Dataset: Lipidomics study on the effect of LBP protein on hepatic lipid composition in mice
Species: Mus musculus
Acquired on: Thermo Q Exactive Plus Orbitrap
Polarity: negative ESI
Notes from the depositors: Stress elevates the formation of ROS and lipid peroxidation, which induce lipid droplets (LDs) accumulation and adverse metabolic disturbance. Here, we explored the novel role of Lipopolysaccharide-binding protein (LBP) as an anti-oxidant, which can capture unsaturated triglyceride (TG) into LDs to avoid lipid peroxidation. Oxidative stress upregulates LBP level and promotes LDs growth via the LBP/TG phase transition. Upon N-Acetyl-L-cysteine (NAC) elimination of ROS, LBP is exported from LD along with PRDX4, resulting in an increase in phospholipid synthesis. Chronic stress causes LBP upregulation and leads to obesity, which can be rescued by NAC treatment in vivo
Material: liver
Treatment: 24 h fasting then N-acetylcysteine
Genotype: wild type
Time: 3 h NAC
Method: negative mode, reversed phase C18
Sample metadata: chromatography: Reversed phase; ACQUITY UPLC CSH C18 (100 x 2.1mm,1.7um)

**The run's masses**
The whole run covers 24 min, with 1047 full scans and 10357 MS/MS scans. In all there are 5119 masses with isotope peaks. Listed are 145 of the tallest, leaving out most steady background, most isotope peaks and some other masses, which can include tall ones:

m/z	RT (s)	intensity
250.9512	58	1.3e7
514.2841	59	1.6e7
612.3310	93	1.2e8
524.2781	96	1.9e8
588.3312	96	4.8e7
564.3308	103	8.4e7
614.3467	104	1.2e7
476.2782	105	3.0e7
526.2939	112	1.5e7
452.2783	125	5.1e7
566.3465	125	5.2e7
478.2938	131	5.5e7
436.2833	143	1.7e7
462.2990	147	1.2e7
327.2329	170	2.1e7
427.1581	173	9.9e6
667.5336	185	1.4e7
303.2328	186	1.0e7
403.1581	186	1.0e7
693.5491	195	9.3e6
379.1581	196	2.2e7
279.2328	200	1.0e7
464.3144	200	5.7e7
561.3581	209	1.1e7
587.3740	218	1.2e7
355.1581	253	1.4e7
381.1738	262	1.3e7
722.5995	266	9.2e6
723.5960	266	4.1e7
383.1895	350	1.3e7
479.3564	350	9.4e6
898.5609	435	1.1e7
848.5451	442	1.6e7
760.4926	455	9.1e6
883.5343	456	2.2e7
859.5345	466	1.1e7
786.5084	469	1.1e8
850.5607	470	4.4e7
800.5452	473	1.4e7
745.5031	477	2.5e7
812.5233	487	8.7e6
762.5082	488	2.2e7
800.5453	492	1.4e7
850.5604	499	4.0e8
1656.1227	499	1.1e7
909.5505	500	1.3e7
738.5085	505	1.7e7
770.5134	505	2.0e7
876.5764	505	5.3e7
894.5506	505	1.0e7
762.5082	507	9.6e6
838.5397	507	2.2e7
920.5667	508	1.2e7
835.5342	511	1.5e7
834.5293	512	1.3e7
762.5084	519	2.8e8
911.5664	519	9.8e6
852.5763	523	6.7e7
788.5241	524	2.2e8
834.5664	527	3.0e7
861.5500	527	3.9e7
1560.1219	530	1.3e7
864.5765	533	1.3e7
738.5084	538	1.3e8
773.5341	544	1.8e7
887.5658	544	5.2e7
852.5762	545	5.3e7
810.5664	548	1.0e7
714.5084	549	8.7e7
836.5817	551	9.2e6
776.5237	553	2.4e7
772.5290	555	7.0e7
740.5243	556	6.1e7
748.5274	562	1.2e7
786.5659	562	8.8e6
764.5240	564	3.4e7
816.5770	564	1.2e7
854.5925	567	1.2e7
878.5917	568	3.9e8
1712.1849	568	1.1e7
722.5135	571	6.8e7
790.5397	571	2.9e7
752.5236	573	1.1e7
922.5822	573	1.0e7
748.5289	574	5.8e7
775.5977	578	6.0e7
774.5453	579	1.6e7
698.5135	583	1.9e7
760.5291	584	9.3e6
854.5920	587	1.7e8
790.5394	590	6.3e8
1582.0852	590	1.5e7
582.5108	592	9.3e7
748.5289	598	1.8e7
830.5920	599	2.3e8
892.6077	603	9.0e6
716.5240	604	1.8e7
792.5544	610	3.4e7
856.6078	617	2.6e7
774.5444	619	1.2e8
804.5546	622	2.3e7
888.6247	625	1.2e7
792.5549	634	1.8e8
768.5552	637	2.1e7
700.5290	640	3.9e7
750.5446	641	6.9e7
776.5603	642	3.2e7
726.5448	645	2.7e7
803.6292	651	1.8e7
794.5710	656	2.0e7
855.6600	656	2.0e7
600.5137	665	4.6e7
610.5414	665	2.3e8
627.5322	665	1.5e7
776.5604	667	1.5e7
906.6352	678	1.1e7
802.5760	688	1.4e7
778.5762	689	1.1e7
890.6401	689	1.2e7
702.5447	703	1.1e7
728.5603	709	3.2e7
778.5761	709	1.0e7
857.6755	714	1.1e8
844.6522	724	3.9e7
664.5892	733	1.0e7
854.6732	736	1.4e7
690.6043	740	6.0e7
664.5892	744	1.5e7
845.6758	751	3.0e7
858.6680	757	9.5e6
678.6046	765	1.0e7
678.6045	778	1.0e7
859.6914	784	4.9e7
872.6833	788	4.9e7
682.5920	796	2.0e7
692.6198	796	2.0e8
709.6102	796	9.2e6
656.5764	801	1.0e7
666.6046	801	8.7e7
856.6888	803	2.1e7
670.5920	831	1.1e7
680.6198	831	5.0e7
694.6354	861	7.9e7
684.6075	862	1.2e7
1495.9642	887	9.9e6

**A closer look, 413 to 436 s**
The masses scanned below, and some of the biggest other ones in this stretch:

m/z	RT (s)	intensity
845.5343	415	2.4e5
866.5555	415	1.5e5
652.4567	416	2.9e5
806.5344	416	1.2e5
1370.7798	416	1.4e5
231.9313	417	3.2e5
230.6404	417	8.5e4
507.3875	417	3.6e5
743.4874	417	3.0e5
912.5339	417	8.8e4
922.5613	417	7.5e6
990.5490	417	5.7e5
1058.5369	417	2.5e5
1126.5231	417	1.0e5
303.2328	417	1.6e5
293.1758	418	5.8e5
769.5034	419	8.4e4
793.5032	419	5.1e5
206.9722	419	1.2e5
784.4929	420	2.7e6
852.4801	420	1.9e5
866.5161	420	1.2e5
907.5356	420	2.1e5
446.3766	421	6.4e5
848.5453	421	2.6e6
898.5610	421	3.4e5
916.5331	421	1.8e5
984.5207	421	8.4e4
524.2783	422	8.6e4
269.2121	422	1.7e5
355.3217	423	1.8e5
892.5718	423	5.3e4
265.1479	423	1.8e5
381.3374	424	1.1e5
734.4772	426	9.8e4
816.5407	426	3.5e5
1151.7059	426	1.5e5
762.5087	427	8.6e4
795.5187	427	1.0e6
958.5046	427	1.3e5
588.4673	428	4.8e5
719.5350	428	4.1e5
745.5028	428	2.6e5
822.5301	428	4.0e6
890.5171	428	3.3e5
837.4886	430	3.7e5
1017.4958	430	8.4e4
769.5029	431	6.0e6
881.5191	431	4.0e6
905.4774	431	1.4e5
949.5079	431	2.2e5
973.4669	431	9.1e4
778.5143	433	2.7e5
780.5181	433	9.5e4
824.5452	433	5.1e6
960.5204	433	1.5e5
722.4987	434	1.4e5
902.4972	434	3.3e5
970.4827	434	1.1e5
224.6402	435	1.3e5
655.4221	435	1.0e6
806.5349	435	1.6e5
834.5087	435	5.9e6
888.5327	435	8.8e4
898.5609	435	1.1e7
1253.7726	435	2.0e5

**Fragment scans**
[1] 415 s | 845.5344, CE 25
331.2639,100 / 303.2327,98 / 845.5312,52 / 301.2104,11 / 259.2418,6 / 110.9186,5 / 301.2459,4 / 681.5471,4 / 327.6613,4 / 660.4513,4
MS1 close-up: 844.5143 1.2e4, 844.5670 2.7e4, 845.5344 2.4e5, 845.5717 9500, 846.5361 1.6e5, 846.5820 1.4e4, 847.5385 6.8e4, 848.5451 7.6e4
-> Ion formula C48H78O10P-; adduct and structure open.
Peak assignments: 845.5312: precursor; 681.5471: C44H73O5-; 331.2639: C22H35O2-; 303.2327: C20H31O2-

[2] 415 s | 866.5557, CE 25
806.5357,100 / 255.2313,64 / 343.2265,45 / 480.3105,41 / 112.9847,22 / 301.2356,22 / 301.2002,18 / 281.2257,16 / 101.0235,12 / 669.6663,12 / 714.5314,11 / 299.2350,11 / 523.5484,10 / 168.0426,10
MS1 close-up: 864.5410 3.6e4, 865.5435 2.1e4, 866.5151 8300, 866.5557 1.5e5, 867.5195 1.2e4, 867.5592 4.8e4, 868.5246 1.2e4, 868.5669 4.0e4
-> Ion formula probably C47H81NO11P-. Another ion of the same compound would help confirm this.

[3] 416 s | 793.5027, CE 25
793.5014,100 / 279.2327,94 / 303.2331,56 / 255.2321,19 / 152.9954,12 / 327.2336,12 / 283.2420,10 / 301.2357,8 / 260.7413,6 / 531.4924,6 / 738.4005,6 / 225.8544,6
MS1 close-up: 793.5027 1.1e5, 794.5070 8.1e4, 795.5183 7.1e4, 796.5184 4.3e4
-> Lipid: PG 18:2_20:4 (C44H75O10P, [M-H]-). Double-bond positions are not determined.
Peak assignments: 793.5014: precursor; 531.4924: C39H63-; 327.2336: C22H31O2-; 303.2331: C20H31O2-; 283.2420: C21H31-; 279.2327: C18H31O2-; 255.2321: C16H31O2-; 152.9954: C3H6O5P-

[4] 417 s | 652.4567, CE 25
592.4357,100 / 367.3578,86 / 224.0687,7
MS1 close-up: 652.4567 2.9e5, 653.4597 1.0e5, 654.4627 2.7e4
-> LPC 24:0, C32H66NO7P, [M+HCOO]-; lysophosphatidylcholine by its class-specific fragments. The spectrum gives chain length, not branching or attachment site.
Peak assignments: 592.4357: C31H63NO7P- loss of C2H4O2; 367.3578: C24H47O2-; 224.0687: C7H15NO5P-

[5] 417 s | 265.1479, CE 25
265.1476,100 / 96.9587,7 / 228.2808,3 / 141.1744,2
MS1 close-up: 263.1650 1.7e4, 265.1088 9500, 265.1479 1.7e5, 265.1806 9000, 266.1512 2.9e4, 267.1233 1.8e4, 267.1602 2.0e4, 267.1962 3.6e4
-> Ion formula probably C12H25O4S-.

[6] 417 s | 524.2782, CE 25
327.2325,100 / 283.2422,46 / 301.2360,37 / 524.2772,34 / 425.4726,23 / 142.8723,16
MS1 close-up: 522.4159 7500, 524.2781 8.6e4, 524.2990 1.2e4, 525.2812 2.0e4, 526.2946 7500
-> Likely the lipid LPE 22:6 (C27H44NO7P, [M-H]-).
Peak assignments: 524.2772: precursor; 327.2325: C22H31O2-; 283.2422: C21H31-

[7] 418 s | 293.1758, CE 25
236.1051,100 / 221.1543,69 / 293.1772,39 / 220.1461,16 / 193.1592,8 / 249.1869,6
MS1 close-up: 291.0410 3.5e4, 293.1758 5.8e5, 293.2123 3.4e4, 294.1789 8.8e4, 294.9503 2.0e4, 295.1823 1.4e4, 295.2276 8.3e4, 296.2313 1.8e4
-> Ion formula C17H25O4-; adduct and structure open.
Peak assignments: 293.1772: precursor; 236.1051: C13H16O4-•; 221.1543: C14H21O2- loss of C3H4O2; 220.1461: C14H20O2-•; 193.1592: C13H21O-

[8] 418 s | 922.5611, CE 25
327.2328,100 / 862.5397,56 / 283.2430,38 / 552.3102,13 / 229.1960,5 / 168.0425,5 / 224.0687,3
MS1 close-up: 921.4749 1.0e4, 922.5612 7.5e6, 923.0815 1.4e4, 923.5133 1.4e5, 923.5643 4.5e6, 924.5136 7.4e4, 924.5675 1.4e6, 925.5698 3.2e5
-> The fragments point to phosphatidylcholine: PC 22:6_22:6, C52H80NO8P, [M+HCOO]-. Chain lengths come from the fragments; sn-positions and double-bond positions are open.
Peak assignments: 862.5397: C51H77NO8P- loss of C2H4O2; 327.2328: C22H31O2-; 283.2430: C21H31-; 229.1960: C17H25-; 168.0425: C4H11NO4P-

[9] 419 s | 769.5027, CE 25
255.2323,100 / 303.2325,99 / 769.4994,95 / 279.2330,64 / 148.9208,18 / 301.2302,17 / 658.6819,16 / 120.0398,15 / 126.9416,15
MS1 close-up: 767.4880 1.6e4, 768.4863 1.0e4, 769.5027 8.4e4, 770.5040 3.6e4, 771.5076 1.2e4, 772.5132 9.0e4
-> C42H74O10P-; most likely C42H75O10P as [M-H]-. No structure assigned. Likely class: Glycerophospholipids.
Peak assignments: 769.4994: precursor; 303.2325: C20H31O2-; 279.2330: C18H31O2-; 255.2323: C16H31O2-

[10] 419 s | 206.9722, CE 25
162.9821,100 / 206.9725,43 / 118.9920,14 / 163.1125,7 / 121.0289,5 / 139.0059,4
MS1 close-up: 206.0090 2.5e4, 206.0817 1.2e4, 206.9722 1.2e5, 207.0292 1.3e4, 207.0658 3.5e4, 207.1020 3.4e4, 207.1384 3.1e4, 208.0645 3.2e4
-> Neutral losses: CO2 to 162.9821.

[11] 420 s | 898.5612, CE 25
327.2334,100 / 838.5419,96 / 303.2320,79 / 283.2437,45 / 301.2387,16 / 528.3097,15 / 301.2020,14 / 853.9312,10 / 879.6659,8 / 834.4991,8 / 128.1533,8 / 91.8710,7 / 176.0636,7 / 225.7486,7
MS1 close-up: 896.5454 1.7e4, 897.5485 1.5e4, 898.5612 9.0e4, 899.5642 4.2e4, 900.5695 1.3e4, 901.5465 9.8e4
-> phosphatidylcholine; PC 20:4_22:6; C50H80NO8P; [M+HCOO]-.
Peak assignments: 528.3097: C27H47NO7P-; 327.2334: C22H31O2-; 303.2320: C20H31O2-; 301.2387: C17H33O4-; 301.2020: C16H29O5-; 283.2437: C21H31-

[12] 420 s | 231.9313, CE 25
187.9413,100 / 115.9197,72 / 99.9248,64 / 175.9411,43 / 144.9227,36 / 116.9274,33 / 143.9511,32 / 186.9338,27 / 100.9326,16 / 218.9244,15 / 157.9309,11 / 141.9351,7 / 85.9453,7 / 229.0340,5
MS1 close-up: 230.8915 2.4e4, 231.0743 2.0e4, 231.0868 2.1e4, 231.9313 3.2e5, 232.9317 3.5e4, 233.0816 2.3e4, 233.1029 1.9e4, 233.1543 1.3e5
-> Likely inorganic or metal-containing ion.

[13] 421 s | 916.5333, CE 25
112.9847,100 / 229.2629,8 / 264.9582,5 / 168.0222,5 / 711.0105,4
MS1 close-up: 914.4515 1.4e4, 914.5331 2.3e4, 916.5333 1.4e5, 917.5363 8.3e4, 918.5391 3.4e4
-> Ion formula probably C48H80NNaO12P-. Another ion of the same compound would help confirm this.
Peak assignments: 112.9847: C2H2NaO4-

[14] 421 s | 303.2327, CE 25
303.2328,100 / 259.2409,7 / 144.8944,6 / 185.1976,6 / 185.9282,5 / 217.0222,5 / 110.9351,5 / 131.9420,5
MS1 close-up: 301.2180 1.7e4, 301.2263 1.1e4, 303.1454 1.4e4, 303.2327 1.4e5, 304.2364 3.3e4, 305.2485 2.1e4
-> Ion formula C20H31O2-; adduct and structure open. This scan alone may not settle the call.

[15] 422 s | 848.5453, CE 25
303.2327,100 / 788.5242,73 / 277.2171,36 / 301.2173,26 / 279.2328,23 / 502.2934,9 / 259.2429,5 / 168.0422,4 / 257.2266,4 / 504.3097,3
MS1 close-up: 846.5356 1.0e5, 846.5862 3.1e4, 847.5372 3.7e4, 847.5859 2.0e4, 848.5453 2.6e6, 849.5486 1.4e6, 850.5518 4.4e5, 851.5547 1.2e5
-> PC 38:7, C46H78NO8P, [M+HCOO]-; phosphatidylcholine by its class-specific fragments. Sum composition; the individual chains are not resolved.
Peak assignments: 788.5242: C45H75NO8P- loss of C2H4O2; 502.2934: C25H45NO7P-; 303.2327: C20H31O2-; 301.2173: C20H29O2-; 279.2328: C18H31O2-; 277.2171: C18H29O2-; 259.2429: C19H31-; 257.2266: C19H29-; 168.0422: C4H11NO4P-

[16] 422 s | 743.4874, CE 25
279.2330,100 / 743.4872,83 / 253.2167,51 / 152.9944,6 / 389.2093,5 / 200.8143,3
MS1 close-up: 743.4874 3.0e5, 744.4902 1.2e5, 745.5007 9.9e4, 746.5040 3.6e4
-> Lipid: PG 16:1_18:2 (C40H73O10P, [M-H]-). Double-bond positions are not determined.
Peak assignments: 743.4872: precursor; 389.2093: C19H34O6P-; 279.2330: C18H31O2-; 253.2167: C16H29O2-

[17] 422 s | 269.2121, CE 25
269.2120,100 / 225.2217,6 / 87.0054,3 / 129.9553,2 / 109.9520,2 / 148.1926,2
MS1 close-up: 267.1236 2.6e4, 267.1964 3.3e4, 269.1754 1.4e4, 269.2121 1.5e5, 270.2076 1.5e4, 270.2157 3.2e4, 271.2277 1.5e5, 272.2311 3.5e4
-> Ion formula C16H29O3-; adduct and structure open. This scan alone may not settle the call.

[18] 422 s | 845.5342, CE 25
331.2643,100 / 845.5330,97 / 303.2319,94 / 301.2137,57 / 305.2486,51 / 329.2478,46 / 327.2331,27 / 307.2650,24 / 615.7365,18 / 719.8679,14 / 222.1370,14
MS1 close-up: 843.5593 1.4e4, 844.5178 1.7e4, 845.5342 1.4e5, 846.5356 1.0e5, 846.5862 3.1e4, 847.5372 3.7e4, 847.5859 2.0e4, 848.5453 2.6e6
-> Ion formula C48H78O10P-; adduct and structure open. Likely class: Glycerophospholipids.
Peak assignments: 845.5330: precursor; 331.2643: C22H35O2-; 329.2478: C22H33O2-; 327.2331: C22H31O2-; 305.2486: C20H33O2-; 303.2319: C20H31O2-

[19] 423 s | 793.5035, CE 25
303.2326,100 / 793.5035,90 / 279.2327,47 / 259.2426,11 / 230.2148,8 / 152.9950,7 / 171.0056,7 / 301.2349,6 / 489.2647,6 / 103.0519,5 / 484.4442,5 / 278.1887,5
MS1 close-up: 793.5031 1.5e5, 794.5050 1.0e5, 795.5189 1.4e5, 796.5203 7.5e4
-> Fragments are those of a phosphatidylglycerol (or its isomer BMP). Mass fits PG 18:2_20:4, C44H75O10P, as [M-H]-.
Peak assignments: 793.5035: precursor; 303.2326: C20H31O2-; 279.2327: C18H31O2-; 259.2426: C19H31-; 171.0056: C3H8O6P-; 152.9950: C3H6O5P-

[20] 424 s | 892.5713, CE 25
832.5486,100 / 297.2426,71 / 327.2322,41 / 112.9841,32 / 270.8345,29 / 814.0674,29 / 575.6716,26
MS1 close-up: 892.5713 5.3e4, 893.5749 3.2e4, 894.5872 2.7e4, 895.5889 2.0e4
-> Ion formula probably C49H83NO11P-.
Peak assignments: 832.5486: C47H79NO9P- loss of C2H4O2; 327.2322: C22H31O2-; 297.2426: C18H33O3-

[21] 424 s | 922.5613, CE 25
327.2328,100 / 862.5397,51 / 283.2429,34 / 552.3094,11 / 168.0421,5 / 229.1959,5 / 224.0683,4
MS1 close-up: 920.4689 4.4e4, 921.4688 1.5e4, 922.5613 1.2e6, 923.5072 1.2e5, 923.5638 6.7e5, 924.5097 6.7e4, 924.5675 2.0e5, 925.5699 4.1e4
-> phosphatidylcholine; PC 22:6_22:6; C52H80NO8P; [M+HCOO]-. Chain lengths come from the fragments; sn-positions and double-bond positions are open.
Peak assignments: 862.5397: C51H77NO8P- loss of C2H4O2; 552.3094: C29H47NO7P-; 327.2328: C22H31O2-; 283.2429: C21H31-; 229.1959: C17H25-; 168.0421: C4H11NO4P-

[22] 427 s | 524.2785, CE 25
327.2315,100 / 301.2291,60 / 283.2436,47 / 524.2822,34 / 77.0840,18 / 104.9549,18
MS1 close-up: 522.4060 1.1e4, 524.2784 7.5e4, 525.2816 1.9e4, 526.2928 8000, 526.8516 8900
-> Ion formula probably C27H43NO7P-.

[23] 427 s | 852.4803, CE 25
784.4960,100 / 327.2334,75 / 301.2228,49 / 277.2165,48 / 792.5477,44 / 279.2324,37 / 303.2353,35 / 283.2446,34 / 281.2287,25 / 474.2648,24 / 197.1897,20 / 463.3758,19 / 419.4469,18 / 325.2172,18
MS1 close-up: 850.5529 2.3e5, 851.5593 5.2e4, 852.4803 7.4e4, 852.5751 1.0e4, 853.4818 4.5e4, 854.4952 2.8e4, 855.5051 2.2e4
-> Ion formula probably C46H72NNaO10P-. Another ion of the same compound would help confirm this.

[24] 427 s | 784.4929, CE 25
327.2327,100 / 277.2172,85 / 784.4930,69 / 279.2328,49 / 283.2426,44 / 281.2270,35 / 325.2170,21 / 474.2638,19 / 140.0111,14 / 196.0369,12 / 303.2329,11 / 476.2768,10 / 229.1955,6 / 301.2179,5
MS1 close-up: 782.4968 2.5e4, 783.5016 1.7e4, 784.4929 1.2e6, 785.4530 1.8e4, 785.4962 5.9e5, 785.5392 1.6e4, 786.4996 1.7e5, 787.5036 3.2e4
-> PE 18:3_22:6, C45H72NO8P, [M-H]-; phosphatidylethanolamine by its class-specific fragments.
Peak assignments: 784.4930: precursor; 476.2768: C23H43NO7P-; 474.2638: C30H36NO4-; 327.2327: C22H31O2-; 325.2170: C22H29O2-; 303.2329: C20H31O2-; 301.2179: C20H29O2-; 283.2426: C21H31-; 281.2270: C21H29-; 279.2328: C18H31O2-; 277.2172: C18H29O2-; 229.1955: C17H25-; 196.0369: C5H11NO5P-; 140.0111: C2H7NO4P-

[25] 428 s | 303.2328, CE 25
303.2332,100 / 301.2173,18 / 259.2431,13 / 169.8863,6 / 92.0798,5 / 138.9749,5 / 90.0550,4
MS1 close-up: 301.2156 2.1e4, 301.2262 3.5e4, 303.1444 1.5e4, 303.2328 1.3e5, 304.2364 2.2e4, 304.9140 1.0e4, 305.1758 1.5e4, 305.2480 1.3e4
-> Ion formula probably C20H31O2-. May be an in-source fragment.

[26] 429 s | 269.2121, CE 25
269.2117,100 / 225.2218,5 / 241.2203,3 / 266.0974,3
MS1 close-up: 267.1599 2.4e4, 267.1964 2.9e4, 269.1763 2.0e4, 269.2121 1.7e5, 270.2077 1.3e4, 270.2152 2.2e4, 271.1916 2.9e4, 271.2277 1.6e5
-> Ion formula probably C16H29O3-.

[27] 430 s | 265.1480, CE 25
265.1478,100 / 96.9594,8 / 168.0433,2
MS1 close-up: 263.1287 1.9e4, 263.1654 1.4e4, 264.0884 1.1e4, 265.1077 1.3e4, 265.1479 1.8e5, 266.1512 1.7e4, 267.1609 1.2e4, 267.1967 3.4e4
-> Likely inorganic or metal-containing ion. This scan alone may not settle the call.

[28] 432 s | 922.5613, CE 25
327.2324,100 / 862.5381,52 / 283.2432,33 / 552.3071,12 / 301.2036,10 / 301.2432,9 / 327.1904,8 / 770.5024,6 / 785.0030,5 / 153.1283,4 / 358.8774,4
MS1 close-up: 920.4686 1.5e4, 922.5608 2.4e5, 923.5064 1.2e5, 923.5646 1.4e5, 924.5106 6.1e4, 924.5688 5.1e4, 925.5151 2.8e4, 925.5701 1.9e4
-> Level 3: PC 22:6_22:6 | C52H80NO8P | [M+HCOO]-.
Peak assignments: 862.5381: C51H77NO8P- loss of C2H4O2; 327.2324: C22H31O2-; 283.2432: C21H31-; 153.1283: C10H17O-

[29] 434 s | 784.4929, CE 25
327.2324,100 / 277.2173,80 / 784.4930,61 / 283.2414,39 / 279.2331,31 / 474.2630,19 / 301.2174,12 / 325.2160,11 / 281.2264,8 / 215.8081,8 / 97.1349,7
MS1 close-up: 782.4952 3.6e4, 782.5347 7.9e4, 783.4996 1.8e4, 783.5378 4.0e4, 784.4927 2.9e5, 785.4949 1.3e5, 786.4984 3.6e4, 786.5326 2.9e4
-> C45H71NO8P-; most likely C45H72NO8P as [M-H]-. No structure assigned. Likely class: Glycerophospholipids.
Peak assignments: 784.4930: precursor; 474.2630: C23H41NO7P-; 327.2324: C22H31O2-; 325.2160: C22H29O2-; 301.2174: C20H29O2-; 281.2264: C21H29-; 279.2331: C18H31O2-; 277.2173: C18H29O2-

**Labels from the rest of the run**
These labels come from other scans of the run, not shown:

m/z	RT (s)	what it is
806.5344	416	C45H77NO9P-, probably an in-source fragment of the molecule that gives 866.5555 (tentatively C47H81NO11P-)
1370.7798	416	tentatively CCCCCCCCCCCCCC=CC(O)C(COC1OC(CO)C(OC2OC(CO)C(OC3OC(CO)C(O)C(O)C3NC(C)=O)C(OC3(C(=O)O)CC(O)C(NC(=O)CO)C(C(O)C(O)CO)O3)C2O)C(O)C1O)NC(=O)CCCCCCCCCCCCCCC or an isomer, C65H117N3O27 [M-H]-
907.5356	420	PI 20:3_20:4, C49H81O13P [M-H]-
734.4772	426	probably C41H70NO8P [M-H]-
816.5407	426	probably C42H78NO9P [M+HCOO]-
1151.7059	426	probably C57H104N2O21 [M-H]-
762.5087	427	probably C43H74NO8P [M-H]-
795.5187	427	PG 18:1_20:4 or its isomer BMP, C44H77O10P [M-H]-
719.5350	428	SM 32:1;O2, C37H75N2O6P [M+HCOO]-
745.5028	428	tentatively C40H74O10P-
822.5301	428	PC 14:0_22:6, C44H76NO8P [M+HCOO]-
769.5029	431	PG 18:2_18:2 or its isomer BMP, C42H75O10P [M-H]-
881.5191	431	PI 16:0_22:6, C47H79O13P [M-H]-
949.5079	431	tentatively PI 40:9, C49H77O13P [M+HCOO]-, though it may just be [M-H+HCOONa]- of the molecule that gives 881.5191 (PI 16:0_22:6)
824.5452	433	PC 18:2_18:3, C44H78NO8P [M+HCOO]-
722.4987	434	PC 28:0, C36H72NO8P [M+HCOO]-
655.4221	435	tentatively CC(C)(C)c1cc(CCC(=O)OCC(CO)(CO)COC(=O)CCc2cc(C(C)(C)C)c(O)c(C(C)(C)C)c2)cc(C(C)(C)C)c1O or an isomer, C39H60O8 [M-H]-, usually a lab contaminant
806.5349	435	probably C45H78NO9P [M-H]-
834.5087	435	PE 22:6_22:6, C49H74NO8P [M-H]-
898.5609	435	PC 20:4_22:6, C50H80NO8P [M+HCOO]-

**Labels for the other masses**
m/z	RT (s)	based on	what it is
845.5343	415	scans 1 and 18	C48H78O10P-
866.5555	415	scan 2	tentatively C47H81NO11P-
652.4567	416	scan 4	LPC 24:0, C32H66NO7P [M+HCOO]-
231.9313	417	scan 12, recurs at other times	probably an inorganic or metal-containing ion (perhaps background, or a peak's tail)
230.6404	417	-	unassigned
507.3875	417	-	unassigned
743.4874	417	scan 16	PG 16:1_18:2 or its isomer BMP, C40H73O10P [M-H]-
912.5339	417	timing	probably [M+Cl]- of the molecule that gives 922.5613 (PC 22:6_22:6)
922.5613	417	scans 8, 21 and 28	PC 22:6_22:6, C52H80NO8P [M+HCOO]-
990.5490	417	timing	probably [M+HCOO+HCOONa]- of the molecule that gives 922.5613 (PC 22:6_22:6)
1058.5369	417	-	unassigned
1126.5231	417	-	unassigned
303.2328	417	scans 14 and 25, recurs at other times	probably C20H31O2- (perhaps background, or a peak's tail)
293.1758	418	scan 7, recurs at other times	C17H25O4- (perhaps background, or a peak's tail)
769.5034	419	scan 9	probably C42H75O10P [M-H]-
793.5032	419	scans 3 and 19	PG 18:2_20:4 or its isomer BMP, C44H75O10P [M-H]-
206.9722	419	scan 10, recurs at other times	unassigned (perhaps background, or a peak's tail)
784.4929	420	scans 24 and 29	PE 18:3_22:6, C45H72NO8P [M-H]-
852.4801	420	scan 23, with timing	probably [M-H+HCOONa]- of the molecule that gives 784.4929 (PE 18:3_22:6)
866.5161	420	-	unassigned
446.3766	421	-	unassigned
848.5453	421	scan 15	PC 38:7, C46H78NO8P [M+HCOO]-
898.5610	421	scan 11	PC 20:4_22:6, C50H80NO8P [M+HCOO]-
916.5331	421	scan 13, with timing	probably [M+HCOO+HCOONa]- of the molecule that gives 848.5453 (PC 38:7)
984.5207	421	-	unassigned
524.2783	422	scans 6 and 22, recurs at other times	likely LPE 22:6, C27H44NO7P [M-H]- (perhaps background, or a peak's tail)
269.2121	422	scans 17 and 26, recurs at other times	probably C16H29O3- (perhaps background, or a peak's tail)
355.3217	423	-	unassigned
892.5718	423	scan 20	tentatively C49H83NO11P-
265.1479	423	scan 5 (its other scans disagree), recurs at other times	tentatively C12H25O4S- (perhaps background, or a peak's tail)
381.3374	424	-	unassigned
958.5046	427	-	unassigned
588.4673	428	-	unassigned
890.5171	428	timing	probably [M+HCOO+HCOONa]- of the molecule that gives 822.5301 (PC 14:0_22:6)
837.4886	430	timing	probably [M-H+HCOONa]- of the molecule that gives 769.5029 (PG 18:2_18:2 or its isomer BMP)
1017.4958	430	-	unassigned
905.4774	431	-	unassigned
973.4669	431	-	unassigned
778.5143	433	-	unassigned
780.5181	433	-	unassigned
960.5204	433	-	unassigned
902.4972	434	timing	probably [M-H+HCOONa]- of the molecule that gives 834.5087 (PE 22:6_22:6)
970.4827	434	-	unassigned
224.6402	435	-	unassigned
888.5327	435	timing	probably [M+Cl]- of the molecule that gives 898.5609 (PC 20:4_22:6)
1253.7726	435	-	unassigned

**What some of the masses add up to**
- At 417 s, 3 masses probably come from one molecule, PC 22:6_22:6 (C52H80NO8P): 922.5613 [M+HCOO]-, 912.5339 [M+Cl]- and 990.5490 [M+HCOO+HCOONa]-.
- At 420 s, 2 masses probably come from one molecule, PE 18:3_22:6 (C45H72NO8P): 784.4929 [M-H]- and 852.4801 [M-H+HCOONa]-.
- At 421 s, 2 masses probably come from one molecule, PC 38:7 (C46H78NO8P): 848.5453 [M+HCOO]- and 916.5331 [M+HCOO+HCOONa]-.
- At 428 s, 2 masses probably come from one molecule, PC 14:0_22:6 (C44H76NO8P): 822.5301 [M+HCOO]- and 890.5171 [M+HCOO+HCOONa]-.
- At 431 s, 2 masses probably come from one molecule, PG 18:2_18:2 or its isomer BMP (C42H75O10P): 769.5029 [M-H]- and 837.4886 [M-H+HCOONa]-.
- At 435 s, 2 masses probably come from one molecule, PC 20:4_22:6 (C50H80NO8P): 898.5609 [M+HCOO]- and 888.5327 [M+Cl]-.
- At 435 s, 2 masses probably come from one molecule, PE 22:6_22:6 (C49H74NO8P): 834.5087 [M-H]- and 902.4972 [M-H+HCOONa]-.